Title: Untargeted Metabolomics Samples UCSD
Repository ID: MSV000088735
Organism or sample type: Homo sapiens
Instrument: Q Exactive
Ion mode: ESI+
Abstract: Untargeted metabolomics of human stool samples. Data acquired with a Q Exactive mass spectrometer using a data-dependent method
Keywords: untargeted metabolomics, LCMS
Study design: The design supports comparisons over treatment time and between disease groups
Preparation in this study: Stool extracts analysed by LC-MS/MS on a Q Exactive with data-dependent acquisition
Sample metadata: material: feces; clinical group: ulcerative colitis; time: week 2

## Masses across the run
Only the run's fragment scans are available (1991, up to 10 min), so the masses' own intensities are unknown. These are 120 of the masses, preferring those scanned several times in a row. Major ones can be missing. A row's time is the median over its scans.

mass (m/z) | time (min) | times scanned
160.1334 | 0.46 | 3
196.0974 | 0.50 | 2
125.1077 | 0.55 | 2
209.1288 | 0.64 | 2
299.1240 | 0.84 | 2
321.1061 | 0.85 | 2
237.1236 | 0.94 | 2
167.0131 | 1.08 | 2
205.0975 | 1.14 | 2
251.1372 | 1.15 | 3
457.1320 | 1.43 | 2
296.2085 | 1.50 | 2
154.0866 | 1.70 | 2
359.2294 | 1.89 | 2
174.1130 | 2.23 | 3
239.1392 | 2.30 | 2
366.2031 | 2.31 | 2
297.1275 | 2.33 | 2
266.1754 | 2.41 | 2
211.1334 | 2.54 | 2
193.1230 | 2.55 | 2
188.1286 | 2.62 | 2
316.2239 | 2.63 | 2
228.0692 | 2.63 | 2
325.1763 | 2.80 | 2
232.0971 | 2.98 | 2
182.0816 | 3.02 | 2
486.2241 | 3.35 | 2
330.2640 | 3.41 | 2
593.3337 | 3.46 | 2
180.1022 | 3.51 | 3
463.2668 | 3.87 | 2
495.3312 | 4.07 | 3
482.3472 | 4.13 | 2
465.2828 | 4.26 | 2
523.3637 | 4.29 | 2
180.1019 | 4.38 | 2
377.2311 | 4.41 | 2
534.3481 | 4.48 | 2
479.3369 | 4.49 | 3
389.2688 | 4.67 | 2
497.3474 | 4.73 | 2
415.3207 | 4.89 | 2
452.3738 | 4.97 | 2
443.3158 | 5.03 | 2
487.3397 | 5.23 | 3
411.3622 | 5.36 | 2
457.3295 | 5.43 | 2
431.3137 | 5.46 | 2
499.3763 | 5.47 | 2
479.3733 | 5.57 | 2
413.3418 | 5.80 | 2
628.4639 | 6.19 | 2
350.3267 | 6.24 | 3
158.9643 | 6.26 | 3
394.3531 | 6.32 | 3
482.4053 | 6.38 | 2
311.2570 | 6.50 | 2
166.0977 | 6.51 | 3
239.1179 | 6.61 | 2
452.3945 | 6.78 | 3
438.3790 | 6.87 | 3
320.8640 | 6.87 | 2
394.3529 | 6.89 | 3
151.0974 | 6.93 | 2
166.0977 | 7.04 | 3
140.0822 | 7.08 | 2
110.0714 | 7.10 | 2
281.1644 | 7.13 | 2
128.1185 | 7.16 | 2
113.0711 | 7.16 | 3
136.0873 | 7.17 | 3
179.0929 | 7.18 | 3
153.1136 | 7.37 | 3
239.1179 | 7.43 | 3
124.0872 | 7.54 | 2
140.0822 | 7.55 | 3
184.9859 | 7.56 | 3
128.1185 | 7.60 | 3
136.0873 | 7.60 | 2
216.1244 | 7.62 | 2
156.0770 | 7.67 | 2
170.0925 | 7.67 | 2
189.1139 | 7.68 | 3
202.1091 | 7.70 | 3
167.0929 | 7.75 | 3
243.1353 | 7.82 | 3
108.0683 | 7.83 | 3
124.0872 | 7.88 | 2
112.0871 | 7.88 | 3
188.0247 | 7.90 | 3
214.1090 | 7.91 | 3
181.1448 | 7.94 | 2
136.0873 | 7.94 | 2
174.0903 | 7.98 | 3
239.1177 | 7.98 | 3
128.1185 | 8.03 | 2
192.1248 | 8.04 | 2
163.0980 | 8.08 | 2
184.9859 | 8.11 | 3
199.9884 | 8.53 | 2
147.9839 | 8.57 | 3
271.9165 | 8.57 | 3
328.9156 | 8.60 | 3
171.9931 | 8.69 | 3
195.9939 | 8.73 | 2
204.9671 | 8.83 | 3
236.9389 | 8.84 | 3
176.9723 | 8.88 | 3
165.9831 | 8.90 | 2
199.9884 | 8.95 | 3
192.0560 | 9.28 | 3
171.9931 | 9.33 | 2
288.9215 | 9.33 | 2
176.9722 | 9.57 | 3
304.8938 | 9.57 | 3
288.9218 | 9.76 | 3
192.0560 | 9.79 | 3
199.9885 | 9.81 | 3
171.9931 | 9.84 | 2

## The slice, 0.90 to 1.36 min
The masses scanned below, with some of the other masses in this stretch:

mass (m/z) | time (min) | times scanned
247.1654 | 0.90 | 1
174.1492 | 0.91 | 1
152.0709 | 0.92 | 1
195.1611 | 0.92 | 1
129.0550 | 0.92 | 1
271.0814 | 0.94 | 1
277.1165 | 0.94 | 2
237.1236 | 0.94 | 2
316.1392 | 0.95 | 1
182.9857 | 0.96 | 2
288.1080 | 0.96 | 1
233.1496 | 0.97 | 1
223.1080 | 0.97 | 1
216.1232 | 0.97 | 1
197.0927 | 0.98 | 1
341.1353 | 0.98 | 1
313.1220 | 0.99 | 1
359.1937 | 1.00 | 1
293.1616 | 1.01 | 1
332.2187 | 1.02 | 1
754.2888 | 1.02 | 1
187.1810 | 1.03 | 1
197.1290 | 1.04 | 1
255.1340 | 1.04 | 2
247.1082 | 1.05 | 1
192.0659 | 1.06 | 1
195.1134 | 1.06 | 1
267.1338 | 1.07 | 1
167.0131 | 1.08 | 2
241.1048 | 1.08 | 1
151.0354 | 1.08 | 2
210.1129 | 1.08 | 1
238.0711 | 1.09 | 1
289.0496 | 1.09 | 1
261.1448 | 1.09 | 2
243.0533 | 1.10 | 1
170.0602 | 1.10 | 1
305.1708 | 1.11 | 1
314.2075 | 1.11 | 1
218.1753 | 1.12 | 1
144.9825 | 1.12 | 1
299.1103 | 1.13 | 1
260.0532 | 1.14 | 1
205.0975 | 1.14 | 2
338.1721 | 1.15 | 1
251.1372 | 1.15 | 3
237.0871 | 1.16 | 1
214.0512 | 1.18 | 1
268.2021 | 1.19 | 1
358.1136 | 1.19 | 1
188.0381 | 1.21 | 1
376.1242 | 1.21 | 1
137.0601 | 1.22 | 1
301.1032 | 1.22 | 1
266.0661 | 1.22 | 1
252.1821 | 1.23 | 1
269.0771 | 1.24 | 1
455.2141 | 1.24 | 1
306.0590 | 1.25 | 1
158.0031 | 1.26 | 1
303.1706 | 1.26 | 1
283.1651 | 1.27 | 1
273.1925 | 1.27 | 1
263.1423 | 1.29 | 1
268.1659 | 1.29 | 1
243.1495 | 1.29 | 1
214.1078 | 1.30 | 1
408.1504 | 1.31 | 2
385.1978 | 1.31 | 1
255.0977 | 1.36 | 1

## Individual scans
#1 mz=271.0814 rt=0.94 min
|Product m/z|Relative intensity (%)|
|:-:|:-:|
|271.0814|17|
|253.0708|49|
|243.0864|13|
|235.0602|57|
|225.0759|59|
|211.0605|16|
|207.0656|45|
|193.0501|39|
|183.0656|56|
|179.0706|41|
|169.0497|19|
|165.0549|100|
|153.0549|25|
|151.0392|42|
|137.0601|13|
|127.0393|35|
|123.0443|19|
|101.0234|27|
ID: Composition C12H15O7+; not identified further. Estimated probability 1.00.
Fragment ions: 101.0234 C4H5O3+; 123.0443 C7H7O2+; 127.0393 C6H7O3+; 137.0601 C8H9O2+; 151.0392 C8H7O3+; 153.0549 C8H9O3+; 165.0549 C9H9O3+; 169.0497 C8H9O4+; 179.0706 C10H11O3+; 183.0656 C9H11O4+; 193.0501 C10H9O4+; 207.0656 C11H11O4+; 211.0605 C10H11O5+; 225.0759 C11H13O5+; 235.0602 C12H11O5+; 243.0864 C11H15O6+; 253.0708 C12H13O6+; 271.0814 C12H15O7+ precursor

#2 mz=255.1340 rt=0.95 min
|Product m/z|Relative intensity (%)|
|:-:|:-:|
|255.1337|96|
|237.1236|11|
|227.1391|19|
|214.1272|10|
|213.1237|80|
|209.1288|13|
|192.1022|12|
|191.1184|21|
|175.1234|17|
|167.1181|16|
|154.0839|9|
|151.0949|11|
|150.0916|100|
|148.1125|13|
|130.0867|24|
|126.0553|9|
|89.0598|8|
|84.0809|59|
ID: Likely formula C12H18N2O4 ([M+H]+, ion C12H19N2O4+). Estimated probability 0.86. Likely class: Carboxylic acids and derivatives.
Fragment ions: 84.0809 C5H10N+; 89.0598 C4H9O2+; 126.0553 C6H8NO2+; 130.0867 C6H12NO2+; 148.1125 C10H14N+; 150.0916 C9H12NO+; 167.1181 C9H15N2O+; 175.1234 C11H15N2+; 191.1184 C11H15N2O+; 192.1022 C11H14NO2+; 209.1288 C11H17N2O2+; 213.1237 C10H17N2O3+; 227.1391 C11H19N2O3+; 237.1236 C12H17N2O3+; 255.1337 C12H19N2O4+ precursor

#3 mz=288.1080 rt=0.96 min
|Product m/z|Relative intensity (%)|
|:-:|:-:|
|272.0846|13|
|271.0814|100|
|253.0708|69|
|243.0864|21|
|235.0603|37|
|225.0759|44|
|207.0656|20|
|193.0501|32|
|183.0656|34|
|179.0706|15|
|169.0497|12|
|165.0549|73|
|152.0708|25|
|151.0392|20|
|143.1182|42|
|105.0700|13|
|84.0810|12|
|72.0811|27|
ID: Composition C12H18NO7+; not identified further. Estimated probability 0.99.
Fragment ions: 105.0700 C8H9+; 151.0392 C8H7O3+; 152.0708 C8H10NO2+; 165.0549 C9H9O3+; 169.0497 C8H9O4+; 179.0706 C10H11O3+; 183.0656 C9H11O4+; 193.0501 C10H9O4+; 207.0656 C11H11O4+; 225.0759 C11H13O5+; 235.0603 C12H11O5+; 243.0864 C11H15O6+; 253.0708 C12H13O6+; 271.0814 C12H15O7+

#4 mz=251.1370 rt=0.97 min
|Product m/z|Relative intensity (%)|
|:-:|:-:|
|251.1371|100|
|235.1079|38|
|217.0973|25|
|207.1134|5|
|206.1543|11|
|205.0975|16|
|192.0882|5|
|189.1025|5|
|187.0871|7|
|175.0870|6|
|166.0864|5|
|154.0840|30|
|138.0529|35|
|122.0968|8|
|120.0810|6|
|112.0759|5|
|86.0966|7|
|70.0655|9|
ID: Composition C11H20N2NaO3+; not identified further. A better scan would help confirm this.

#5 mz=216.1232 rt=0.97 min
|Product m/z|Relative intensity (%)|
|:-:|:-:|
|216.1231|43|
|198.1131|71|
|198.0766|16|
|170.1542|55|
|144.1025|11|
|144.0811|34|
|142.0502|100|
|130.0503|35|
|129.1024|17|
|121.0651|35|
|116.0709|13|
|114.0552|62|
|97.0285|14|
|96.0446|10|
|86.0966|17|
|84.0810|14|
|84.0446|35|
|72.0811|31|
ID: Likely formula C10H17NO4 ([M+H]+, ion C10H18NO4+). Estimated probability 0.95.
Possible structures for C10H17NO4 [M+H]+ (probability): CC(C)(O)CCN1C(=O)CCC1C(=O)O 0.42; other 0.58
Fragment ions: 72.0811 C4H10N+; 84.0446 C4H6NO+; 84.0810 C5H10N+; 86.0966 C5H12N+; 96.0446 C5H6NO+; 97.0285 C5H5O2+; 114.0552 C5H8NO2+; 116.0709 C5H10NO2+; 121.0651 C8H9O+; 130.0503 C5H8NO3+; 142.0502 C6H8NO3+; 144.0811 C10H10N+; 144.1025 C7H14NO2+; 198.1131 C10H16NO3+; 216.1231 C10H18NO4+ precursor

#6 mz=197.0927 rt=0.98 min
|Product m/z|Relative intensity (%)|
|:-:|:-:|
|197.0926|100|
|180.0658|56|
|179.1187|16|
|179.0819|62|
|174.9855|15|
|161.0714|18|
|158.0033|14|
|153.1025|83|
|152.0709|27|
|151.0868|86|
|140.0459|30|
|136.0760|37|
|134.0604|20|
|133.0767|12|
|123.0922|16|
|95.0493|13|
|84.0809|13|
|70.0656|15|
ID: Likely formula C9H12N2O3 ([M+H]+, ion C9H13N2O3+). Estimated probability 0.72.
Fragment ions: 70.0656 C4H8N+; 84.0809 C5H10N+; 95.0493 C6H7O+; 123.0922 C7H11N2+; 133.0767 C8H9N2+; 134.0604 C8H8NO+; 136.0760 C8H10NO+; 151.0868 C8H11N2O+; 152.0709 C8H10NO2+; 153.1025 C8H13N2O+; 161.0714 C9H9N2O+; 179.0819 C9H11N2O2+; 180.0658 C9H10NO3+; 197.0926 C9H13N2O3+ precursor

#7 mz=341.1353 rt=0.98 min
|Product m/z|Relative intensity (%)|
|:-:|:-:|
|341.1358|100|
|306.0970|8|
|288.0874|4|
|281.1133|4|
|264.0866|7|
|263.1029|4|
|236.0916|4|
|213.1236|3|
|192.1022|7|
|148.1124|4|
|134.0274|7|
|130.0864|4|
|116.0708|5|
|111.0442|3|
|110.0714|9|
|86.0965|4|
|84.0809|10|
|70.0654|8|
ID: Precursor loses C2H4O2 to 281.1133. By mass alone: 148.1124 C10H14N+, 130.0864 C6H12NO2+, 116.0708 C5H10NO2+, 111.0442 C6H7O2+, 110.0714 C5H8N3+, 86.0965 C5H12N+, 84.0809 C5H10N+, 70.0654 C4H8N+. No confident formula. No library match.

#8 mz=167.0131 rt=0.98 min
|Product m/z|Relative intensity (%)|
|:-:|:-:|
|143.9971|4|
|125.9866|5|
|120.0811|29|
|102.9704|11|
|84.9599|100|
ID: Reads as calcium adduct ion (CaC5H7N2O2+). Estimated probability 0.86.

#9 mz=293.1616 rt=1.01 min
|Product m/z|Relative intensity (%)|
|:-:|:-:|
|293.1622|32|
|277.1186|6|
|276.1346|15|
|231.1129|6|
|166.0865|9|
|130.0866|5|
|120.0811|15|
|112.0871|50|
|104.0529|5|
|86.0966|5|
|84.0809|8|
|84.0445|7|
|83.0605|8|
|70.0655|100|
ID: Ion formula probably C14H21N4O3+. Estimated probability 0.58.
Fragment ions: 70.0655 C4H8N+; 83.0605 C4H7N2+; 84.0445 C4H6NO+; 84.0809 C5H10N+; 86.0966 C5H12N+; 112.0871 C5H10N3+; 120.0811 C8H10N+; 130.0866 C6H12NO2+; 166.0865 C9H12NO2+; 231.1129 C13H15N2O2+; 276.1346 C14H18N3O3+; 293.1622 C14H21N4O3+ precursor

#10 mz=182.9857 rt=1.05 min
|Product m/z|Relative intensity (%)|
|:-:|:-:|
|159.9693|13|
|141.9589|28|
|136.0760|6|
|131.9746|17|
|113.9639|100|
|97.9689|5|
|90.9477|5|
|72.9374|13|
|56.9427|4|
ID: Likely inorganic or metal-containing ion. Estimated probability 0.80.

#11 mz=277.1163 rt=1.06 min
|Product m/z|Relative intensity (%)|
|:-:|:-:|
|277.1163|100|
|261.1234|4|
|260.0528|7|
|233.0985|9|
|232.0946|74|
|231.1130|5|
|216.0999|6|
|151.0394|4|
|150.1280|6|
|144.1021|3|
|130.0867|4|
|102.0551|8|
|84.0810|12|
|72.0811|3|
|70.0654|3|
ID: Likely formula C12H18N2O4 ([M+Na]+, ion C12H18N2NaO4+). Estimated probability 0.71. Likely class: Carboxylic acids and derivatives.
Possible structures for C12H18N2O4 [M+Na]+ (probability): Pyridosine, Cc1cc(=O)c(O)cn1CCCCC(N)C(=O)O 0.07; Furosine, NC(CCCCNCC(=O)c1ccco1)C(=O)O 0.05; 2-amino-6-[[2-(furan-2-yl)acetyl]amino]hexanoic acid, NC(CCCCNC(=O)Cc1ccco1)C(=O)O 0.03; other 0.85
Fragment ions: 70.0654 C4H8N+; 72.0811 C4H10N+; 84.0810 C5H10N+; 102.0551 C4H8NO2+; 130.0867 C6H12NO2+; 144.1021 C7H14NO2+; 150.1280 C10H16N+; 151.0394 C8H7O3+; 216.0999 C11H15NNaO2+; 232.0946 C11H15NNaO3+; 277.1163 C12H18N2NaO4+ precursor

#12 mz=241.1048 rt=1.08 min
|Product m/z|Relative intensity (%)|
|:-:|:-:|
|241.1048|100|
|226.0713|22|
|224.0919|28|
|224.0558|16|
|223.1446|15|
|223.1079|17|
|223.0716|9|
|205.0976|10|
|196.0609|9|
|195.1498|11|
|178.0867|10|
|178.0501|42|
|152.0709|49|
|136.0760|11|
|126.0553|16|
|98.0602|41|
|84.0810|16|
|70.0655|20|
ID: By mass alone: 136.0760 C8H10NO+, 98.0602 C5H8NO+, 84.0810 C5H10N+, 70.0655 C4H8N+. No confident formula. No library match.

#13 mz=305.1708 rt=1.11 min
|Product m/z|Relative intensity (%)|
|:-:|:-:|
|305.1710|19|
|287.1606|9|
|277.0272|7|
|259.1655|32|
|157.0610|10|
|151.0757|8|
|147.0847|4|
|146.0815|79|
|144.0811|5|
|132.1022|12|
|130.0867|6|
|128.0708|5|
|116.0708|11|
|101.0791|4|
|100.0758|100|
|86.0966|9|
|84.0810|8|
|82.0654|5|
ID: Likely formula C13H24N2O6 ([M+H]+, ion C13H25N2O6+). Estimated probability 0.97. Likely class: Carboxylic acids and derivatives.
Possible structures for C13H24N2O6 [M+H]+ (probability): CCC(C)C(NC(=O)C(NC(C)C(=O)O)C(C)O)C(=O)O (in silico) 0.05; CCC(C)C(NC(=O)C(C)NC(C(=O)O)C(C)O)C(=O)O (in silico) 0.05; other 0.90
Fragment ions: 82.0654 C5H8N+; 84.0810 C5H10N+; 86.0966 C5H12N+; 100.0758 C5H10NO+; 116.0708 C5H10NO2+; 128.0708 C6H10NO2+; 130.0867 C6H12NO2+; 132.1022 C6H14NO2+; 144.0811 C10H10N+; 146.0815 C6H12NO3+; 151.0757 C9H11O2+; 157.0610 C6H9N2O3+; 259.1655 C12H23N2O4+; 287.1606 C13H23N2O5+; 305.1710 C13H25N2O6+ precursor

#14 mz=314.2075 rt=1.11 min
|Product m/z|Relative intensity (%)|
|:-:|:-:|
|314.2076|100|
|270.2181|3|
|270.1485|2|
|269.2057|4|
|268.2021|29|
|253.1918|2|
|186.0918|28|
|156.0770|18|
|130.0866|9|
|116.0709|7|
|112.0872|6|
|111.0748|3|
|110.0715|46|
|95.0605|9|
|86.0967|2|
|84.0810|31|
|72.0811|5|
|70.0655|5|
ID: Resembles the [M+H]+ spectrum of a known compound (CCCCCCCCC(=O)NC(Cc1c[nH]cn1)C(=O)O, m/z 296.1969); the precursor differs by +H2O. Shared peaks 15, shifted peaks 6. That gives C15H28N3O4+. The formula is firmer than the structure.
Fragment ions: 70.0655 C4H8N+; 72.0811 C4H10N+; 84.0810 C5H10N+; 86.0967 C5H12N+; 95.0605 C5H7N2+; 110.0715 C5H8N3+; 112.0872 C5H10N3+; 116.0709 C5H10NO2+; 156.0770 C6H10N3O2+; 253.1918 C14H25N2O2+; 268.2021 C14H26N3O2+; 270.2181 C14H28N3O2+; 314.2076 C15H28N3O4+ precursor

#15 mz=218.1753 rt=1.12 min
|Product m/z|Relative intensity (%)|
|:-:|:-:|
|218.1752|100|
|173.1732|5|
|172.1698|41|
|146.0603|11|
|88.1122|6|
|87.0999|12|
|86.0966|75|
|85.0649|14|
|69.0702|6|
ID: Likely formula C11H23NO3 ([M+H]+, ion C11H24NO3+). Estimated probability 0.93. Likely class: Carboxylic acids and derivatives.
Fragment ions: 69.0702 C5H9+; 85.0649 C5H9O+; 86.0966 C5H12N+; 88.1122 C5H14N+; 172.1698 C10H22NO+; 218.1752 C11H24NO3+ precursor

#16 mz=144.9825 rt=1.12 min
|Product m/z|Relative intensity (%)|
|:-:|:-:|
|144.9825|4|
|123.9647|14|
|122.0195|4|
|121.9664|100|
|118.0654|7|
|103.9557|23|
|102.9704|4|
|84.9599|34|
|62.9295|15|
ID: Likely inorganic or metal-containing ion. Estimated probability 0.80.

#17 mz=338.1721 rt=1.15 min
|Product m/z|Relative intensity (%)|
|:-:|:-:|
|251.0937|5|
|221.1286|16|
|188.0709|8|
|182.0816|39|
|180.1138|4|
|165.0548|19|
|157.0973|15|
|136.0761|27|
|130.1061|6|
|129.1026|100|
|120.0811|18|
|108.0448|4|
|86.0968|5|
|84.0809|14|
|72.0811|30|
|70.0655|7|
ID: Likely formula C16H23N3O5 ([M+H]+, ion C16H24N3O5+). Estimated probability 0.98.
Possible structures for C16H23N3O5 [M+H]+ (probability): Gly-Val-Tyr, CC(C)C(NC(=O)CN)C(=O)NC(Cc1ccc(O)cc1)C(=O)O 0.19; Val-Gly-Tyr, CC(C)C(N)C(=O)NCC(=O)NC(Cc1ccc(O)cc1)C(=O)O 0.04; other 0.77
Fragment ions: 70.0655 C4H8N+; 72.0811 C4H10N+; 84.0809 C5H10N+; 86.0968 C5H12N+; 108.0448 C6H6NO+; 120.0811 C8H10N+; 129.1026 C6H13N2O+; 136.0761 C8H10NO+; 157.0973 C7H13N2O2+; 165.0548 C9H9O3+; 180.1138 C9H14N3O+; 182.0816 C9H12NO3+; 188.0709 C11H10NO2+; 221.1286 C12H17N2O2+

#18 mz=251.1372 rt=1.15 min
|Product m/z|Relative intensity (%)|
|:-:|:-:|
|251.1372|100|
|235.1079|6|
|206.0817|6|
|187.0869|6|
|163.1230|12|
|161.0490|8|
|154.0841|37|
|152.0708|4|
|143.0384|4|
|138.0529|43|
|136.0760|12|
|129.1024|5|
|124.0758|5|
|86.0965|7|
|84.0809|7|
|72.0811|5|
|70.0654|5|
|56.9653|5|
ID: Likely formula C11H20N2O3 ([M+Na]+, ion C11H20N2NaO3+). Estimated probability 0.92. Likely class: Carboxylic acids and derivatives. A better scan would help confirm this.
Possible structures for C11H20N2O3 [M+Na]+ (probability): Leucylproline, CC(C)CC(N)C(=O)N1CCCC1C(=O)O 0.09; H-Ile-Pro-OH, CCC(C)C(N)C(=O)N1CCCC1C(=O)O 0.08; Pro-ile, CCC(C)C(NC(=O)C1CCCN1)C(=O)O 0.06; other 0.77
Fragment ions: 70.0654 C4H8N+; 72.0811 C4H10N+; 84.0809 C5H10N+; 86.0965 C5H12N+; 124.0758 C7H10NO+; 129.1024 C6H13N2O+; 136.0760 C8H10NO+; 138.0529 C5H9NNaO2+; 152.0708 C8H10NO2+; 154.0841 C6H13NNaO2+; 163.1230 C10H15N2+; 251.1372 C11H20N2NaO3+ precursor

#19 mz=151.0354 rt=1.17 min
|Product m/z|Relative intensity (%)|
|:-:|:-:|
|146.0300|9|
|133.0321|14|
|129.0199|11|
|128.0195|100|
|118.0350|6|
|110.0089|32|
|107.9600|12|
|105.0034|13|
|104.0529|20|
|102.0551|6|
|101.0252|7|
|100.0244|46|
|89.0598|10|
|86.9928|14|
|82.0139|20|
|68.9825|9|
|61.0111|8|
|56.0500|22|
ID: Reads as magnesium adduct ion (MgC5H7N2O2+). A better scan would help confirm this. Estimated probability 0.77.

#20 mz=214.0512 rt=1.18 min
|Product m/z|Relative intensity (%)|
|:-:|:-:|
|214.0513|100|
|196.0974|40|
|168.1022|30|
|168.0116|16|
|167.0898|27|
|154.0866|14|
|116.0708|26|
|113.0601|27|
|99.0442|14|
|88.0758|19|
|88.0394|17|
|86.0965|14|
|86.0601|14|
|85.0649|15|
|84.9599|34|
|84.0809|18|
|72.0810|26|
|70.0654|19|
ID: Composition C7H13NNaO3S+; not identified further. Estimated probability 0.91. Likely class: Carboxylic acids and derivatives. This ion alone may not settle the call.
Fragment ions: 70.0654 C4H8N+; 72.0810 C4H10N+; 84.0809 C5H10N+; 85.0649 C5H9O+; 86.0601 C4H8NO+; 86.0965 C5H12N+; 88.0394 C3H6NO2+; 88.0758 C4H10NO+; 99.0442 C5H7O2+; 113.0601 C6H9O2+; 116.0708 C5H10NO2+; 214.0513 C7H13NNaO3S+ precursor

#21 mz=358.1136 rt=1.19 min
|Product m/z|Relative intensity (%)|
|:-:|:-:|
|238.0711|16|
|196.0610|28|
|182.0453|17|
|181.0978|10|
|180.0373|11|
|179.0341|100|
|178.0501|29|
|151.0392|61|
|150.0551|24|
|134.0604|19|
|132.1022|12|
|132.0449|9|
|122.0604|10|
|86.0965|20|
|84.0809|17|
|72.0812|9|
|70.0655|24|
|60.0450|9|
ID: Composition C15H20NO9+; not identified further. Estimated probability 1.00. Likely class: Carboxylic acids and derivatives.
Fragment ions: 60.0450 C2H6NO+; 70.0655 C4H8N+; 72.0812 C4H10N+; 84.0809 C5H10N+; 86.0965 C5H12N+; 122.0604 C7H8NO+; 132.0449 C8H6NO+; 132.1022 C6H14NO2+; 134.0604 C8H8NO+; 150.0551 C8H8NO2+; 151.0392 C8H7O3+; 178.0501 C9H8NO3+; 179.0341 C9H7O4+; 182.0453 C8H8NO4+; 196.0610 C9H10NO4+; 238.0711 C11H12NO5+

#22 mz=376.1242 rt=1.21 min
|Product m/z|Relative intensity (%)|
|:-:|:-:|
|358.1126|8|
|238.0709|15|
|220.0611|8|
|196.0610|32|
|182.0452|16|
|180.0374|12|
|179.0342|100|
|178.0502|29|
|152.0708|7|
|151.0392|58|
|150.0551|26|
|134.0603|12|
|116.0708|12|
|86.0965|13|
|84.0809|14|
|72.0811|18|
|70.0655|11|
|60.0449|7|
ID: Composition C15H22NO10+; not identified further. Estimated probability 1.00.
Fragment ions: 60.0449 C2H6NO+; 70.0655 C4H8N+; 72.0811 C4H10N+; 84.0809 C5H10N+; 86.0965 C5H12N+; 116.0708 C5H10NO2+; 134.0603 C8H8NO+; 150.0551 C8H8NO2+; 151.0392 C8H7O3+; 152.0708 C8H10NO2+; 178.0502 C9H8NO3+; 179.0342 C9H7O4+; 182.0452 C8H8NO4+; 196.0610 C9H10NO4+; 238.0709 C11H12NO5+; 358.1126 C15H20NO9+

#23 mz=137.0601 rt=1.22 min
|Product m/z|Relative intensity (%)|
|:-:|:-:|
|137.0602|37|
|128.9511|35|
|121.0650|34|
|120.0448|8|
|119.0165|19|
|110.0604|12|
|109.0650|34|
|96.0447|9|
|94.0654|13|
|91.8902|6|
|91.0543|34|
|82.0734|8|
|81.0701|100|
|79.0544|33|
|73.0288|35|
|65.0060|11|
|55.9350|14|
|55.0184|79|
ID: Composition C8H9O2+; not identified further. Estimated probability 0.96.
Possible structures (probability): hexahydrophthalic anhydride, O=C1OC(=O)C2CCCCC12 as [M+H-H2O]+ 0.22; Phenylacetic acid, O=C(O)Cc1ccccc1 as [M+H]+ 0.04; other 0.74
Fragment ions: 55.0184 C3H3O+; 73.0288 C3H5O2+; 79.0544 C6H7+; 81.0701 C6H9+; 91.0543 C7H7+; 109.0650 C7H9O+; 137.0602 C8H9O2+ precursor

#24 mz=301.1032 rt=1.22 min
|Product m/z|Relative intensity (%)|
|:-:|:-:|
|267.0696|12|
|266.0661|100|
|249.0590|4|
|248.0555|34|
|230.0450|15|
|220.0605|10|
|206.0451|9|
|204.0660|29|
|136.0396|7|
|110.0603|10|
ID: Likely formula C12H13NO7 ([M+NH4]+, ion C12H17N2O7+). Estimated probability 0.98.
Possible structures for C12H13NO7 [M+NH4]+ (probability): O=C(O)CCC(Nc1c(O)cccc1C(=O)O)C(=O)O 0.36; O=C(O)CCC(Nc1cc(C(=O)O)ccc1O)C(=O)O 0.28; other 0.36
Fragment ions: 110.0603 C6H8NO+; 136.0396 C7H6NO2+; 204.0660 C11H10NO3+; 206.0451 C10H8NO4+; 220.0605 C11H10NO4+; 230.0450 C12H8NO4+; 248.0555 C12H10NO5+; 266.0661 C12H12NO6+

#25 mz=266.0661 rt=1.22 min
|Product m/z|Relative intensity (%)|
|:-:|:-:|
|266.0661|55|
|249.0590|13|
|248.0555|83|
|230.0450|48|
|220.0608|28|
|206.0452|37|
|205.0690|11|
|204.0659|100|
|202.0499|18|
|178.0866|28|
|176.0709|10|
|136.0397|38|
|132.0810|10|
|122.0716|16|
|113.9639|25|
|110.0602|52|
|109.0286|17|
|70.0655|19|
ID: Appears at about the same time as scan 24, and together they fit one molecule, C12H13NO7, as [M+NH4]+ there and [M+H-H2O]+ here. So this ion is probably C12H12NO6+.
Fragment ions: 70.0655 C4H8N+; 109.0286 C6H5O2+; 110.0602 C6H8NO+; 132.0810 C9H10N+; 136.0397 C7H6NO2+; 176.0709 C10H10NO2+; 178.0866 C10H12NO2+; 202.0499 C11H8NO3+; 204.0659 C11H10NO3+; 206.0452 C10H8NO4+; 220.0608 C11H10NO4+; 230.0450 C12H8NO4+; 248.0555 C12H10NO5+; 266.0661 C12H12NO6+ precursor

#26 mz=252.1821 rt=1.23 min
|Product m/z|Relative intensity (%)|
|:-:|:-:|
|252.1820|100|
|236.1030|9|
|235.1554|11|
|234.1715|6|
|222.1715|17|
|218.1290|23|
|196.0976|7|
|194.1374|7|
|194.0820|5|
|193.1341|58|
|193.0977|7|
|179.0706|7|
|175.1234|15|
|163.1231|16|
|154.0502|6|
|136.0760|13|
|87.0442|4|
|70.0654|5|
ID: Ion formula probably C12H22N5O+. Estimated probability 0.68.
Possible structures for C12H21N5O [M+H]+ (probability): Arglecin, CC(C)Cc1ncc(CCCNC(=N)N)[nH]c1=O 0.26; CC(C)C1C(=O)C(CCCNC(=N)N)=NC=C1N 0.13; other 0.61
Fragment ions: 70.0654 C4H8N+; 136.0760 C8H10NO+; 163.1231 C10H15N2+; 175.1234 C11H15N2+; 193.1341 C11H17N2O+; 222.1715 C11H20N5+; 234.1715 C12H20N5+; 235.1554 C12H19N4O+; 252.1820 C12H22N5O+ precursor

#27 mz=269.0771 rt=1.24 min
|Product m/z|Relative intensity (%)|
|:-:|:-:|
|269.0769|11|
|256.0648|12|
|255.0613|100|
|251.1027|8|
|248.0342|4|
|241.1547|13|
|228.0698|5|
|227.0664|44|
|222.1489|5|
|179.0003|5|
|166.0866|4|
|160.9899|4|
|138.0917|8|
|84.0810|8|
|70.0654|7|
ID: Likely formula C11H12N2O6 ([M+H]+, ion C11H13N2O6+). Estimated probability 0.85. Likely class: Carboxylic acids and derivatives. A better scan would help confirm this.
Fragment ions: 70.0654 C4H8N+; 84.0810 C5H10N+; 138.0917 C8H12NO+; 166.0866 C9H12NO2+; 227.0664 C9H11N2O5+; 255.0613 C10H11N2O6+; 269.0769 C11H13N2O6+ precursor

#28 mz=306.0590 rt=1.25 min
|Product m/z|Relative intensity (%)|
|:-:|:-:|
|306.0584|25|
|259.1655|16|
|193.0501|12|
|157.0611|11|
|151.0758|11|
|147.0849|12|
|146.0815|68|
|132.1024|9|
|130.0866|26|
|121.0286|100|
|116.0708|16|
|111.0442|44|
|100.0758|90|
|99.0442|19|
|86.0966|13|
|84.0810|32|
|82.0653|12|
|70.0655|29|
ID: Appears at about the same time as scan 24, and together they fit one molecule, C12H13NO7, as [M+NH4]+ there and [M+Na]+ here. That would make the ion C12H13NNaO7+.
Fragment ions: 70.0655 C4H8N+; 82.0653 C5H8N+; 84.0810 C5H10N+; 99.0442 C5H7O2+; 100.0758 C5H10NO+; 111.0442 C6H7O2+; 116.0708 C5H10NO2+; 121.0286 C7H5O2+; 151.0758 C9H11O2+; 193.0501 C10H9O4+; 306.0584 C12H13NNaO7+ precursor

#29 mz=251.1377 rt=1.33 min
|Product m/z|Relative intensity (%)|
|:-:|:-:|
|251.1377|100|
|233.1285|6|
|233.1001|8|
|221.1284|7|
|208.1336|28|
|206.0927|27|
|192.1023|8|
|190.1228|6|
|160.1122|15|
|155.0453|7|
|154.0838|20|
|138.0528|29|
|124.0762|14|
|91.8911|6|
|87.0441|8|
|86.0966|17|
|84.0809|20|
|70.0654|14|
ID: Likely formula C11H20N2O3 ([M+Na]+, ion C11H20N2NaO3+). Estimated probability 0.84. Likely class: Carboxylic acids and derivatives. A better scan would help confirm this.
Possible structures for C11H20N2O3 [M+Na]+ (probability): Leucylproline, CC(C)CC(N)C(=O)N1CCCC1C(=O)O 0.12; Pro-ile, CCC(C)C(NC(=O)C1CCCN1)C(=O)O 0.04; H-Ile-Pro-OH, CCC(C)C(N)C(=O)N1CCCC1C(=O)O 0.04; other 0.80
Fragment ions: 70.0654 C4H8N+; 84.0809 C5H10N+; 86.0966 C5H12N+; 87.0441 C4H7O2+; 124.0762 C7H10NO+; 138.0528 C5H9NNaO2+; 154.0838 C6H13NNaO2+; 160.1122 C11H14N+; 192.1023 C11H14NO2+; 251.1377 C11H20N2NaO3+ precursor

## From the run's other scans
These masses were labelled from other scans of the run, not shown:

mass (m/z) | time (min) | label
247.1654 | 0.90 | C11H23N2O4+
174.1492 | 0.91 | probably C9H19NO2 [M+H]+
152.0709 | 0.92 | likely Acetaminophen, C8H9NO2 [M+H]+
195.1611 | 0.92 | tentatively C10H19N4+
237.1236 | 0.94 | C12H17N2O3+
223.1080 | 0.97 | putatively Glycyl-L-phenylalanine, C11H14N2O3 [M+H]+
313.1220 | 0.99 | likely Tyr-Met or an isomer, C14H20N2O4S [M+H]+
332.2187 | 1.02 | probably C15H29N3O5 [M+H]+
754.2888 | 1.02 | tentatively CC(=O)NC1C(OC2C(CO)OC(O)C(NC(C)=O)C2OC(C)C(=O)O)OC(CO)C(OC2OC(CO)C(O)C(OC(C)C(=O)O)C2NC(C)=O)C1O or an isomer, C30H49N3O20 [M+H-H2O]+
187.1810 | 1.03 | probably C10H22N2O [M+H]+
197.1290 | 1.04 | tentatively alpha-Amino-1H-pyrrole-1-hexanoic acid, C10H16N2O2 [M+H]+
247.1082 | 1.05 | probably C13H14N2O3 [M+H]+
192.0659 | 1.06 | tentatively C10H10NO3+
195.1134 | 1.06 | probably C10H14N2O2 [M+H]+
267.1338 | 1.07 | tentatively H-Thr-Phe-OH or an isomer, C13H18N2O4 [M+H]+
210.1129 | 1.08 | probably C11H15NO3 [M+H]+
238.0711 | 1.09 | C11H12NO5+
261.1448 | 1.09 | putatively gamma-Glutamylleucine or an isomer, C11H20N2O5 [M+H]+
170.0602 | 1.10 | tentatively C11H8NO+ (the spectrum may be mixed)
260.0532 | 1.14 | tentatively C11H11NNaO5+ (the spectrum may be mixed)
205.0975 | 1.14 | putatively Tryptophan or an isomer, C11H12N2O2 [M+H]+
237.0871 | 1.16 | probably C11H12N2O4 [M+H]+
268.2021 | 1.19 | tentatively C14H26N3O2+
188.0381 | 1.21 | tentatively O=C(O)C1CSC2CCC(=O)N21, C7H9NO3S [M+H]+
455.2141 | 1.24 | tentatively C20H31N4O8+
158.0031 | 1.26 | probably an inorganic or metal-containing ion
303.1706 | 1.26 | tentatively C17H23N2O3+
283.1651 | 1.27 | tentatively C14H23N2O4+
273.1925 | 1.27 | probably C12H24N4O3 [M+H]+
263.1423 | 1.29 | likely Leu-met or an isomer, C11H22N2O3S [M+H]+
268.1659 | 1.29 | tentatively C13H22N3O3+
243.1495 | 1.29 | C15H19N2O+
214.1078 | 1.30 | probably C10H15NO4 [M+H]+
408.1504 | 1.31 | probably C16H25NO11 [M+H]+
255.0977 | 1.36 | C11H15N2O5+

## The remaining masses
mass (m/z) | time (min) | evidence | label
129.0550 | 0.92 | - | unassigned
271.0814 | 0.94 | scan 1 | C12H15O7+
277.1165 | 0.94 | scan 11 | probably C12H18N2O4 [M+Na]+
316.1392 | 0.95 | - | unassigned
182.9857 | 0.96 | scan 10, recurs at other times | probably an inorganic or metal-containing ion (perhaps background, or a peak's tail)
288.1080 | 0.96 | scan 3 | C12H18NO7+
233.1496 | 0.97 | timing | probably [M+NH4]+ of the molecule that gives 216.1232 (C10H17NO4)
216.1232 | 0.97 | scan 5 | probably C10H17NO4 [M+H]+
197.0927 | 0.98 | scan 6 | probably C9H12N2O3 [M+H]+
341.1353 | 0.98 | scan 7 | unassigned
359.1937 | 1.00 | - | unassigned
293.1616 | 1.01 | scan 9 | tentatively C14H21N4O3+
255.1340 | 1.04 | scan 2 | probably C12H18N2O4 [M+H]+
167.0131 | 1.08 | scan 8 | probably a calcium adduct ion
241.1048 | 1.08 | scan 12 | unassigned
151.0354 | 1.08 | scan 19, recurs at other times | probably a magnesium adduct ion (perhaps background, or a peak's tail)
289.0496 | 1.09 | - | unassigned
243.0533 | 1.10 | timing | probably [M+K]+ of the molecule that gives 205.0975 (putatively Tryptophan or an isomer)
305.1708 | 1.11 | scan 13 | probably C13H24N2O6 [M+H]+
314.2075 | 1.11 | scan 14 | C15H28N3O4+
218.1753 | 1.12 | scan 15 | probably C11H23NO3 [M+H]+
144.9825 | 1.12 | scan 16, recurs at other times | probably an inorganic or metal-containing ion (perhaps background, or a peak's tail)
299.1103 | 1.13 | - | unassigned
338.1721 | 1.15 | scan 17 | probably C16H23N3O5 [M+H]+
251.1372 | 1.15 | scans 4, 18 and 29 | probably C11H20N2O3 [M+Na]+
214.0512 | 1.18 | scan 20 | probably C7H13NNaO3S+
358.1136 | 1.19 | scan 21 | C15H20NO9+
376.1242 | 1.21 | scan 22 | C15H22NO10+
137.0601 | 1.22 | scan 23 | C8H9O2+
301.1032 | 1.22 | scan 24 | probably C12H13NO7 [M+NH4]+
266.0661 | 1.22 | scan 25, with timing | probably [M+H-H2O]+ of the molecule that gives 301.1032 (C12H13NO7)
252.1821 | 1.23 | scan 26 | tentatively C12H22N5O+
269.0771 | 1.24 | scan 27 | probably C11H12N2O6 [M+H]+
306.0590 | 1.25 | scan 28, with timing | probably [M+Na]+ of the molecule that gives 301.1032 (C12H13NO7)
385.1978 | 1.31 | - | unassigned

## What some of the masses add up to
- At 0.97 min, 2 masses probably come from one molecule, C10H17NO4: 216.1232 [M+H]+ and 233.1496 [M+NH4]+.
- At 1.14 min, 2 masses probably come from one molecule, putatively Tryptophan or an isomer (C11H12N2O2): 205.0975 [M+H]+ and 243.0533 [M+K]+.
- At 1.22 min, 3 masses probably come from one molecule, C12H13NO7: 301.1032 [M+NH4]+, 306.0590 [M+Na]+ and 266.0661 [M+H-H2O]+.